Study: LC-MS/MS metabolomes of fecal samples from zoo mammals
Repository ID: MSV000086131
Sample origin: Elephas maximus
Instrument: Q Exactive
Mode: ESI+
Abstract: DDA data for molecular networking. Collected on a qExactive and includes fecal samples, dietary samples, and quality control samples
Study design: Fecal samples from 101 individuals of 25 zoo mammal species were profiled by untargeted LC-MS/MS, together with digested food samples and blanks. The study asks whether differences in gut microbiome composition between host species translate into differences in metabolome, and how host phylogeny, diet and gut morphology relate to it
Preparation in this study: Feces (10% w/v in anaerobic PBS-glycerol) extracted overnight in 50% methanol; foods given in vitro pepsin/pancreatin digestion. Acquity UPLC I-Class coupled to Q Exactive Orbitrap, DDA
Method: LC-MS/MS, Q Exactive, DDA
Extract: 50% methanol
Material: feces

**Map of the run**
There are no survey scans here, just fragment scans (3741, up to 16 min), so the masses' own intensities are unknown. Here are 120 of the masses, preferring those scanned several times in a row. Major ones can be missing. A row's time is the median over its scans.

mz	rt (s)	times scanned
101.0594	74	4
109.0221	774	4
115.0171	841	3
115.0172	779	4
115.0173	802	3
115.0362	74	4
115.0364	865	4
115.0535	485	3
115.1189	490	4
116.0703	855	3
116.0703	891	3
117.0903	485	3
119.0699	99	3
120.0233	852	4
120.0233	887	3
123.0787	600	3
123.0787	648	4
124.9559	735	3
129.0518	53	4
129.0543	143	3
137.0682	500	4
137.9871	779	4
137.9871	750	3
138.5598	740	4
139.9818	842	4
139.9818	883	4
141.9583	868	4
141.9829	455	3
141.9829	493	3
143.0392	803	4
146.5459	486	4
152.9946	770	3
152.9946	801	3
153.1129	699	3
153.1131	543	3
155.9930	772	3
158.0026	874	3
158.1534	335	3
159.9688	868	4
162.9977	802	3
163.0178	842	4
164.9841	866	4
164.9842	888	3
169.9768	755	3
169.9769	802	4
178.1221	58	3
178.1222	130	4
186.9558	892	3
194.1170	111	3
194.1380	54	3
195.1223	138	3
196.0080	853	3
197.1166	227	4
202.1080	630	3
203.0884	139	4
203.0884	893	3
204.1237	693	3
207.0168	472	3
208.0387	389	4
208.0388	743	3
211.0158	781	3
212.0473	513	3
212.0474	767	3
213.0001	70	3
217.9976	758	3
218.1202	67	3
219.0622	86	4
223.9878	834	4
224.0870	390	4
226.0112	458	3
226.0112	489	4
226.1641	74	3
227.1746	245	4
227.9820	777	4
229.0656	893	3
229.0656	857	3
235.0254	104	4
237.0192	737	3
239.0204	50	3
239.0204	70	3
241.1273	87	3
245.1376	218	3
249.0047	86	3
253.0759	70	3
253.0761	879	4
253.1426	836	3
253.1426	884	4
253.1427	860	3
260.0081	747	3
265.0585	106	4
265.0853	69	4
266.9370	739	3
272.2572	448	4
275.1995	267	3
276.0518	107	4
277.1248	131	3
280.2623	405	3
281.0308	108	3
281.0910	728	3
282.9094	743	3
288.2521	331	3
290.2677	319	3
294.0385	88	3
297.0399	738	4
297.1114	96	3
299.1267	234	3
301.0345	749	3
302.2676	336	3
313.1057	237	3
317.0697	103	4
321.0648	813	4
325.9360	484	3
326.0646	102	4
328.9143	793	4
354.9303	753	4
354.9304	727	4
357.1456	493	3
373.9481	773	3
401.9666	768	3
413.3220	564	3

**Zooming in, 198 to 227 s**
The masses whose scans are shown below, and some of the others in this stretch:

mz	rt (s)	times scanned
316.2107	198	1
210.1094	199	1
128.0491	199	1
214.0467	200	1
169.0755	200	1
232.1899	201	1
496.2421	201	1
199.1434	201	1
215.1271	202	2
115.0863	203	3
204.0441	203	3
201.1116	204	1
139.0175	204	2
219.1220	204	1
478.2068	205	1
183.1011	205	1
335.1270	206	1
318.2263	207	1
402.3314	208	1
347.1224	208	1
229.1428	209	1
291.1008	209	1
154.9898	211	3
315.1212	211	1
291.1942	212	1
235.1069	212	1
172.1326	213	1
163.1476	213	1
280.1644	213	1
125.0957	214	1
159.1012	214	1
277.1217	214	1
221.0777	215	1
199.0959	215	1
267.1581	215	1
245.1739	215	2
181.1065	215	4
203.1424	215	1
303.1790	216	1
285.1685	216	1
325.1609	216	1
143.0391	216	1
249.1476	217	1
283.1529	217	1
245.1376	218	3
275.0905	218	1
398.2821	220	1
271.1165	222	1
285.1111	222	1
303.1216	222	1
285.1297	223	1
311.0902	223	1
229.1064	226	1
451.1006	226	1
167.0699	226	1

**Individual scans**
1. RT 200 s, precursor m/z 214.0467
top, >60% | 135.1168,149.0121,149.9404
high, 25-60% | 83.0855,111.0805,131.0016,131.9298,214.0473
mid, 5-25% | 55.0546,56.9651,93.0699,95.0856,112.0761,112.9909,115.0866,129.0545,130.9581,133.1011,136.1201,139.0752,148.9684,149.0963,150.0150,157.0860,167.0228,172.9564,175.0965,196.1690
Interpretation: The ion is C10H9NNaO3+. This ion alone may not settle the call. Some main peaks are unassigned, so the spectrum may be mixed.

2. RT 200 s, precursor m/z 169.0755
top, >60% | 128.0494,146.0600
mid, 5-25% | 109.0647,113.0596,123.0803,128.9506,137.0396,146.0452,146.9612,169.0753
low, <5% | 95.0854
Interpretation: Probably not a sample metabolite as such: calcium adduct ion, CaC5H13N4+.

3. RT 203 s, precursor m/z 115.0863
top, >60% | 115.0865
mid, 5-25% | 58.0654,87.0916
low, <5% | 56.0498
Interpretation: Tentatively 1,3-Dimethyl-2-imidazolidinone, CN1CCN(C)C1=O (C5H10N2O, [M+H]+).
Annotated peaks:
- 56.0498 C3H6N+ (loss of C2H5NO)
- 58.0654 C3H8N+ (loss of C2H3NO)
- 87.0916 C4H11N2+ (loss of CO)
- 115.0865 C5H11N2O+ (precursor)
Structure candidates for C5H10N2O [M+H]+, most likely first:
- 1,3-Dimethyl-2-imidazolidinone, CN1CCN(C)C1=O, p=0.68
- 1-methylpiperazin-2-one, CN1CCNCC1=O, p=0.07
- other, p=0.25

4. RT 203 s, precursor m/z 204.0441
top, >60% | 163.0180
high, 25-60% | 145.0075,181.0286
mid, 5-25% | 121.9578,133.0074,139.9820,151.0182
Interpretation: The ion is C14H6NO+. May be an in-source fragment.

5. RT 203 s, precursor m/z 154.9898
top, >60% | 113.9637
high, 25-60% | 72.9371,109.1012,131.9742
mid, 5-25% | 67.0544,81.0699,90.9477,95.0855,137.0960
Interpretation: Probably not a sample metabolite as such: iron adduct ion, FeC4H7N2O+.

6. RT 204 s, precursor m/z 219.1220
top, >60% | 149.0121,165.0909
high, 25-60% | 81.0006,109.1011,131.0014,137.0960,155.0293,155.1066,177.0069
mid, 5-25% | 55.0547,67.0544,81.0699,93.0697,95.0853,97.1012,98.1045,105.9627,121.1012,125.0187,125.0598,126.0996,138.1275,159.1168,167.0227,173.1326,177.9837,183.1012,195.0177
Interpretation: Tentative composition C10H19O5+. Some main peaks are unassigned, so the spectrum may be mixed.

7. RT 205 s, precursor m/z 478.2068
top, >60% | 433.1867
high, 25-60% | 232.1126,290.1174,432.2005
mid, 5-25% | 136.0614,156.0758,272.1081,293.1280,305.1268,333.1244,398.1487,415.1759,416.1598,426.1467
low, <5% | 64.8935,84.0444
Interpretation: Tentative composition C25H28N5O5+.
Annotated peaks:
- 84.0444 C4H6NO+
- 156.0758 C6H10N3O2+
- 232.1126 C17H14N+
- 290.1174 C19H16NO2+ (loss of C6H12N4O3)
- 293.1280 C18H17N2O2+ (loss of C7H11N3O3)
- 305.1268 C17H15N5O+•
- 333.1244 C20H17N2O3+ (loss of C5H11N3O2)
- 398.1487 C24H20N3O3+
- 415.1759 C24H23N4O3+ (loss of CH5NO2)
- 416.1598 C24H22N3O4+ (loss of CH6N2O)
- 433.1867 C24H25N4O4+ (loss of CH3NO)

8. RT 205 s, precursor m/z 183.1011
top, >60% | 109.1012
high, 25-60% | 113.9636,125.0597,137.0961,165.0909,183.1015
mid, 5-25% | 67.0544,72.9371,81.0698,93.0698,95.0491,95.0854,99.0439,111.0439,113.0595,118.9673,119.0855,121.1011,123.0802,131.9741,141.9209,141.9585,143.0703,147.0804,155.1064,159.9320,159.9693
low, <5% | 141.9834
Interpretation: Likely formula C10H14O3 ([M+H]+, ion C10H15O3+).
Annotated peaks:
- 67.0544 C5H7+ (loss of C5H8O3)
- 81.0698 C6H9+ (loss of C4H6O3)
- 93.0698 C7H9+ (loss of C3H6O3)
- 95.0491 C6H7O+ (loss of C4H8O2)
- 95.0854 C7H11+ (loss of C3H4O3)
- 99.0439 C5H7O2+ (loss of C5H8O)
- 109.1012 C8H13+ (loss of C2H2O3)
- 111.0439 C6H7O2+ (loss of C4H8O)
- 113.0595 C6H9O2+ (loss of C4H6O)
- 119.0855 C9H11+ (loss of CH2O2 + H2O)
- 121.1011 C9H13+ (loss of CH2O3)
- 123.0802 C8H11O+ (loss of C2H4O2)
- 125.0597 C7H9O2+ (loss of C3H6O)
- 137.0961 C9H13O+ (loss of CH2O2)
- 143.0703 C7H11O3+ (loss of C3H4)
- 147.0804 C10H11O+ (loss of 2 H2O)
- 155.1064 C9H15O2+ (loss of CO)
- 165.0909 C10H13O2+ (loss of H2O)
- 183.1015 C10H15O3+ (precursor)

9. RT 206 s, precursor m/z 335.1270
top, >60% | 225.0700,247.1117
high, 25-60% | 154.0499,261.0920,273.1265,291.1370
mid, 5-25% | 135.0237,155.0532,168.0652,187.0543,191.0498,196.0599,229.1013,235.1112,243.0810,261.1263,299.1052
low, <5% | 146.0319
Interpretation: Tentative formulas, best first: C21H19O4+ 0.60. Under C21H19O4+: peaks explained: 291.1370 C20H19O2+, 273.1265 C20H17O+, 247.1117 C18H15O+, 243.0810 C18H11O+, 235.1112 C17H15O+, 229.1013 C18H13+. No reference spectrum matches.

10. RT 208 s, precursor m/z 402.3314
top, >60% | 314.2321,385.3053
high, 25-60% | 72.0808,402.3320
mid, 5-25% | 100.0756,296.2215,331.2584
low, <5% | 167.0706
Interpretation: Likely formula C21H43N3O4 ([M+H]+, ion C21H44N3O4+).
Annotated peaks:
- 72.0808 C4H10N+
- 100.0756 C5H10NO+
- 167.0706 C9H11O3+
- 314.2321 C17H32NO4+ (loss of C4H12N2)
- 331.2584 C17H35N2O4+ (loss of C4H9N)
- 385.3053 C21H41N2O4+ (loss of NH3)
- 402.3320 C21H44N3O4+ (precursor)
Structure candidates for C21H43N3O4 [M+H]+, most likely first:
- NCCCCNCCCNC(=O)CC(O)CCCCCCCCCCC(=O)O (in silico), p=0.07
- NCCCNCCCCNC(=O)CC(O)CCCCCCCCCCC(=O)O (in silico), p=0.04
- other, p=0.89

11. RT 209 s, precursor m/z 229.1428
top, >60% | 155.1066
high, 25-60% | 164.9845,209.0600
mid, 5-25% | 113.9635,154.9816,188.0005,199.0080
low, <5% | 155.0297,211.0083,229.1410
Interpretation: Tentative composition C12H21O4+. This ion alone may not settle the call.
Annotated peaks:
- 155.1066 C9H15O2+ (loss of C3H6O2)
- 229.1410 C12H21O4+ (precursor)

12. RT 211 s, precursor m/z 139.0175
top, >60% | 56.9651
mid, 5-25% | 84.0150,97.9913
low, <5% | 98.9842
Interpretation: Probably not a sample metabolite as such: calcium adduct ion, CaC4H7N2O+.

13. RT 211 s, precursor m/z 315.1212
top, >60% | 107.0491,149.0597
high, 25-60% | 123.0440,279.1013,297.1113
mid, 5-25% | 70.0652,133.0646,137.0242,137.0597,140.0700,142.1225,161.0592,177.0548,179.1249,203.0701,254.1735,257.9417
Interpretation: Likely formula C18H18O5 ([M+H]+, ion C18H19O5+).
Annotated peaks:
- 107.0491 C7H7O+
- 123.0440 C7H7O2+ (loss of C11H12O3)
- 133.0646 C9H9O+ (loss of C9H10O4)
- 137.0242 C7H5O3+ (loss of C11H14O2)
- 137.0597 C8H9O2+ (loss of C10H10O3)
- 149.0597 C9H9O2+ (loss of C9H10O3)
- 161.0592 C10H9O2+ (loss of C8H10O3)
- 177.0548 C10H9O3+ (loss of C8H10O2)
- 203.0701 C12H11O3+ (loss of C6H8O2)
- 279.1013 C18H15O3+ (loss of 2 H2O)
- 297.1113 C18H17O4+ (loss of H2O)
Structure candidates for C18H18O5 [M+H]+, most likely first:
- 4-Hydroxyenterolactone, O=C1OCC(Cc2cccc(O)c2)C1Cc1ccc(O)c(O)c1, p=0.23
- 4'-Hydroxyenterolactone, O=C1OCC(Cc2ccc(O)c(O)c2)C1Cc1cccc(O)c1, p=0.20
- 5-Hydroxyenterolactone, O=C1OCC(Cc2cccc(O)c2)C1Cc1cc(O)cc(O)c1, p=0.06
- 2'-Hydroxyenterolactone, O=C1OCC(Cc2cccc(O)c2O)C1Cc1cccc(O)c1, p=0.05
- other, p=0.46

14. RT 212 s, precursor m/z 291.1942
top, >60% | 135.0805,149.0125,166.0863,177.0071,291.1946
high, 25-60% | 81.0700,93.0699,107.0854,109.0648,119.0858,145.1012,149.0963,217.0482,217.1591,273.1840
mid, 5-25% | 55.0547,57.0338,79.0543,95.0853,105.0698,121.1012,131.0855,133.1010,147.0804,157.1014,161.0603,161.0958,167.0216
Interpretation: Precursor loses H2O to 273.1840. Fragments with one fitting formula: 157.1014 C12H13+, 149.0963 C10H13O+, 145.1012 C11H13+, 135.0805 C9H11O+, 133.1010 C10H13+, 131.0855 C10H11+, 121.1012 C9H13+, 119.0858 C9H11+, 109.0648 C7H9O+, 107.0854 C8H11+, 105.0698 C8H9+, 95.0853 C7H11+, 93.0699 C7H9+, 81.0700 C6H9+, 79.0543 C6H7+, 57.0338 C3H5O+, 55.0547 C4H7+. Formula: undetermined. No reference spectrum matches.

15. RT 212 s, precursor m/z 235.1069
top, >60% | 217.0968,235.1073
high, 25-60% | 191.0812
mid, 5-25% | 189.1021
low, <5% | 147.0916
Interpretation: The ion is C12H15N2O3+.
Annotated peaks:
- 147.0916 C9H11N2+ (loss of C3H4O3)
- 189.1021 C11H13N2O+ (loss of CH2O2)
- 191.0812 C10H11N2O2+ (loss of C2H4O)
- 217.0968 C12H13N2O2+ (loss of H2O)
- 235.1073 C12H15N2O3+ (precursor)

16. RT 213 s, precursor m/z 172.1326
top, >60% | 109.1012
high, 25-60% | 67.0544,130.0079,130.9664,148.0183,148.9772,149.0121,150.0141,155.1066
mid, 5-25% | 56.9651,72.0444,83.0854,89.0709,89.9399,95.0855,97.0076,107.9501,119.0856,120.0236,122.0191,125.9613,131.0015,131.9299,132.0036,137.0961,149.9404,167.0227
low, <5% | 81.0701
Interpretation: Likely formula C9H14O2 ([M+NH4]+, ion C9H18NO2+). Some main peaks are unassigned, so the spectrum may be mixed.

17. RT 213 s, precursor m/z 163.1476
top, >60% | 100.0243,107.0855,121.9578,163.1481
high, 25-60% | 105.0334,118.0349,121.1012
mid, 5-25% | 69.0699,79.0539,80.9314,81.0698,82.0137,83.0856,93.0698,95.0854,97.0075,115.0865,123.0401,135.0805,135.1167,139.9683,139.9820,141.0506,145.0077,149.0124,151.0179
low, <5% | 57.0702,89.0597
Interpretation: The ion is C12H19+. This scan alone may not settle the call. Some main peaks are unassigned, so the spectrum may be mixed.

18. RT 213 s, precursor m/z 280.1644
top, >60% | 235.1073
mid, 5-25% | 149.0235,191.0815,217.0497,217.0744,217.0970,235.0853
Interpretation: Precursor loses C2H7N to 235.1073. Tentative formulas, best first: C14H22N3O3+ 0.39. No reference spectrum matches.

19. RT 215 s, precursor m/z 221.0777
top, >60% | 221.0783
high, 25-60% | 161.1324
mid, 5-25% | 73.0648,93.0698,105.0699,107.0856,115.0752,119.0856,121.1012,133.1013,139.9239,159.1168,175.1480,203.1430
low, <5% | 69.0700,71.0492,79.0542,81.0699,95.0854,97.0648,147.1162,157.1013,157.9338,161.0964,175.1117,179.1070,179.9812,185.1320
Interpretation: Likely formula C10H14O4 ([M+Na]+, ion C10H14NaO4+).
Annotated peaks:
- 69.0700 C5H9+ (loss of C5H5NaO4)
- 71.0492 C4H7O+ (loss of C6H7NaO3)
- 73.0648 C4H9O+ (loss of C6H5NaO3)
- 79.0542 C6H7+ (loss of C4H7NaO4)
- 81.0699 C6H9+ (loss of C4H5NaO4)
- 93.0698 C7H9+ (loss of C3H5NaO4)
- 95.0854 C7H11+ (loss of C3H3NaO4)
- 97.0648 C6H9O+ (loss of C4H5NaO3)
- 105.0699 C8H9+ (loss of C2H5NaO4)
- 107.0856 C8H11+ (loss of C2H3NaO4)
- 115.0752 C6H11O2+ (loss of C4H3NaO2)
- 119.0856 C9H11+ (loss of CH3NaO4)
- 221.0783 C10H14NaO4+ (precursor)
Structure candidates for C10H14O4 [M+Na]+, most likely first:
- Guaifenesin, COc1ccccc1OCC(O)CO, p=0.11
- Decarestrictine A, CC1CC2OC2C=CC(O)CC(=O)O1, p=0.07
- Stagonolide d, CC1OC(=O)CCC(O)C=CC2OC12, p=0.05
- 1-(4-hydroxy-3-methoxyphenyl)propane-1,2-diol, COc1cc(C(O)C(C)O)ccc1O, p=0.03
- other, p=0.74

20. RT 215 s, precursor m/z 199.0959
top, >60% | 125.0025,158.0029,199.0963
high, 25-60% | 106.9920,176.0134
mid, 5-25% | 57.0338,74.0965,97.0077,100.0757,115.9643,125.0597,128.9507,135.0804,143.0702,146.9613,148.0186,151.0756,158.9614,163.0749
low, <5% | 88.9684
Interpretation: Appears at about the same time as scan 19, and the two masses fit one molecule, C10H14O4, as [M+Na]+ there and [M+H]+ here. So this ion is probably C10H15O4+.

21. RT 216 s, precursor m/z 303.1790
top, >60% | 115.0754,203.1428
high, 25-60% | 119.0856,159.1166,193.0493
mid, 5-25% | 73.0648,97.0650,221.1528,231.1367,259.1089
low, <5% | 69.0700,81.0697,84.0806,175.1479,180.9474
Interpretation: Likely formula C15H26O6 ([M+H]+, ion C15H27O6+).
Annotated peaks:
- 69.0700 C5H9+
- 73.0648 C4H9O+
- 81.0697 C6H9+
- 97.0650 C6H9O+
- 115.0754 C6H11O2+ (loss of C9H16O4)
- 119.0856 C9H11+
- 159.1166 C12H15+
- 175.1479 C13H19+
- 203.1428 C14H19O+
- 221.1528 C14H21O2+

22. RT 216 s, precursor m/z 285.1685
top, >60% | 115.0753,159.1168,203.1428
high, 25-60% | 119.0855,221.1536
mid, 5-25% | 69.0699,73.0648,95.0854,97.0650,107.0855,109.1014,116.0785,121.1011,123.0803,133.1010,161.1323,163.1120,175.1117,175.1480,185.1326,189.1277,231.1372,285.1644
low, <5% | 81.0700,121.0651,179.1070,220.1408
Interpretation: Comes out with scan 21, and together they fit one molecule, C15H26O6, as [M+H]+ there and [M+H-H2O]+ here. So this ion is probably C15H25O5+.
Annotated peaks:
- 69.0699 C5H9+
- 73.0648 C4H9O+
- 81.0700 C6H9+
- 95.0854 C7H11+ (loss of C8H14O5)
- 97.0650 C6H9O+ (loss of C9H16O4)
- 107.0855 C8H11+ (loss of C7H14O5)
- 109.1014 C8H13+ (loss of C7H12O5)
- 115.0753 C6H11O2+ (loss of C9H14O3)
- 119.0855 C9H11+ (loss of C6H14O5)
- 121.0651 C8H9O+ (loss of C7H16O4)
- 121.1011 C9H13+ (loss of C6H12O5)
- 123.0803 C8H11O+ (loss of C7H14O4)
- 133.1010 C10H13+ (loss of C5H12O5)
- 159.1168 C12H15+
- 161.1323 C12H17+ (loss of C3H8O5)
- 163.1120 C11H15O+ (loss of C4H10O4)
- 175.1117 C12H15O+
- 175.1480 C13H19+ (loss of C2H6O5)
- 179.1070 C11H15O2+ (loss of C4H10O3)
- 185.1326 C14H17+
- 189.1277 C13H17O+
- 203.1428 C14H19O+
- 221.1536 C14H21O2+ (loss of CH2O2 + H2O)
- 231.1372 C15H19O2+ (loss of 3 H2O)

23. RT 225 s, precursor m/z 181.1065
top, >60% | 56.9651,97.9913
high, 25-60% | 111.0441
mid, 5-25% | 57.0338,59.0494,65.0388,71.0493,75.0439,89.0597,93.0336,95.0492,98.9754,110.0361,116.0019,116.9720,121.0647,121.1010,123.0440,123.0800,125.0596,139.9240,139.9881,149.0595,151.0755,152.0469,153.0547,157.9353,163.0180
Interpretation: Tentative composition C7H17O5+. This scan alone may not settle the call. Some main peaks are unassigned, so the spectrum may be mixed.

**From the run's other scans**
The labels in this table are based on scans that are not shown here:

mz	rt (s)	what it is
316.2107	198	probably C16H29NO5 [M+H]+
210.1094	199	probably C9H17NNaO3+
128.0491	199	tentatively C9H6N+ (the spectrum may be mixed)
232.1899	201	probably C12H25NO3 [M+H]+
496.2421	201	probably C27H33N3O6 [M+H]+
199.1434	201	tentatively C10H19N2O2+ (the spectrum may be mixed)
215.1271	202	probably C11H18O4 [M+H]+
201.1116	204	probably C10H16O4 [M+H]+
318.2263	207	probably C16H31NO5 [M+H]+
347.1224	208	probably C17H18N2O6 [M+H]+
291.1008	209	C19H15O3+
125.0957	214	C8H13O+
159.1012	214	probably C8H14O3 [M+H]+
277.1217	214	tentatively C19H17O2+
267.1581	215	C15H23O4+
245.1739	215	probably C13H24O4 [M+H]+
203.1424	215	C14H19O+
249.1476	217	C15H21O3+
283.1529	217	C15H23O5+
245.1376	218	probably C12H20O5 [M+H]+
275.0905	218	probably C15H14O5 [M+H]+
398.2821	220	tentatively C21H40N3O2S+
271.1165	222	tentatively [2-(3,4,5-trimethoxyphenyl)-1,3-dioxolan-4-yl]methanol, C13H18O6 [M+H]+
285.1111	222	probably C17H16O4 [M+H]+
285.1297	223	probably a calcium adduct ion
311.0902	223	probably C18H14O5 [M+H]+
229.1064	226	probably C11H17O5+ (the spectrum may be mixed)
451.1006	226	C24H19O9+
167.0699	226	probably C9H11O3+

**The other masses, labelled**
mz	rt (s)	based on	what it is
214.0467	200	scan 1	probably C10H9NNaO3+ (the spectrum may be mixed)
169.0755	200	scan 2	probably a calcium adduct ion
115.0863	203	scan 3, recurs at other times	tentatively 1,3-Dimethyl-2-imidazolidinone, C5H10N2O [M+H]+ (perhaps background, or a peak's tail)
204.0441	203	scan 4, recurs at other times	probably C14H6NO+ (perhaps background, or a peak's tail)
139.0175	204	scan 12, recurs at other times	probably a calcium adduct ion (perhaps background, or a peak's tail)
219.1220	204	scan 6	tentatively C10H19O5+ (the spectrum may be mixed)
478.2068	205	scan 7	tentatively C25H28N5O5+
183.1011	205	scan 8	probably C10H14O3 [M+H]+
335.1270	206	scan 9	not assigned
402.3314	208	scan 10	probably C21H43N3O4 [M+H]+
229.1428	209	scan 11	tentatively C12H21O4+
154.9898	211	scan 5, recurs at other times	probably an iron adduct ion (perhaps background, or a peak's tail)
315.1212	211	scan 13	probably C18H18O5 [M+H]+
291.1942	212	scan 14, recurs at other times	not assigned (perhaps background, or a peak's tail)
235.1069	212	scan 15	C12H15N2O3+
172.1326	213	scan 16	probably C9H14O2 [M+NH4]+ (the spectrum may be mixed)
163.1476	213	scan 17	probably C12H19+ (the spectrum may be mixed)
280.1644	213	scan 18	not assigned
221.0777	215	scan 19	probably C10H14O4 [M+Na]+
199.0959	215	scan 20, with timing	probably [M+H]+ of the molecule that gives 221.0777 (C10H14O4)
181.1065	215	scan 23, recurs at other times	tentatively C7H17O5+ (the spectrum may be mixed) (perhaps background, or a peak's tail)
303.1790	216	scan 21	probably C15H26O6 [M+H]+
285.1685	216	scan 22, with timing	probably [M+H-H2O]+ of the molecule that gives 303.1790 (C15H26O6)
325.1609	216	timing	probably [M+Na]+ of the molecule that gives 303.1790 (C15H26O6)
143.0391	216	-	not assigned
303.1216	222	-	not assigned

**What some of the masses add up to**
- At 215 s, 2 masses probably come from one molecule, C10H14O4: 221.0777 [M+Na]+ and 199.0959 [M+H]+.
- At 216 s, 3 masses probably come from one molecule, C15H26O6: 303.1790 [M+H]+, 325.1609 [M+Na]+ and 285.1685 [M+H-H2O]+.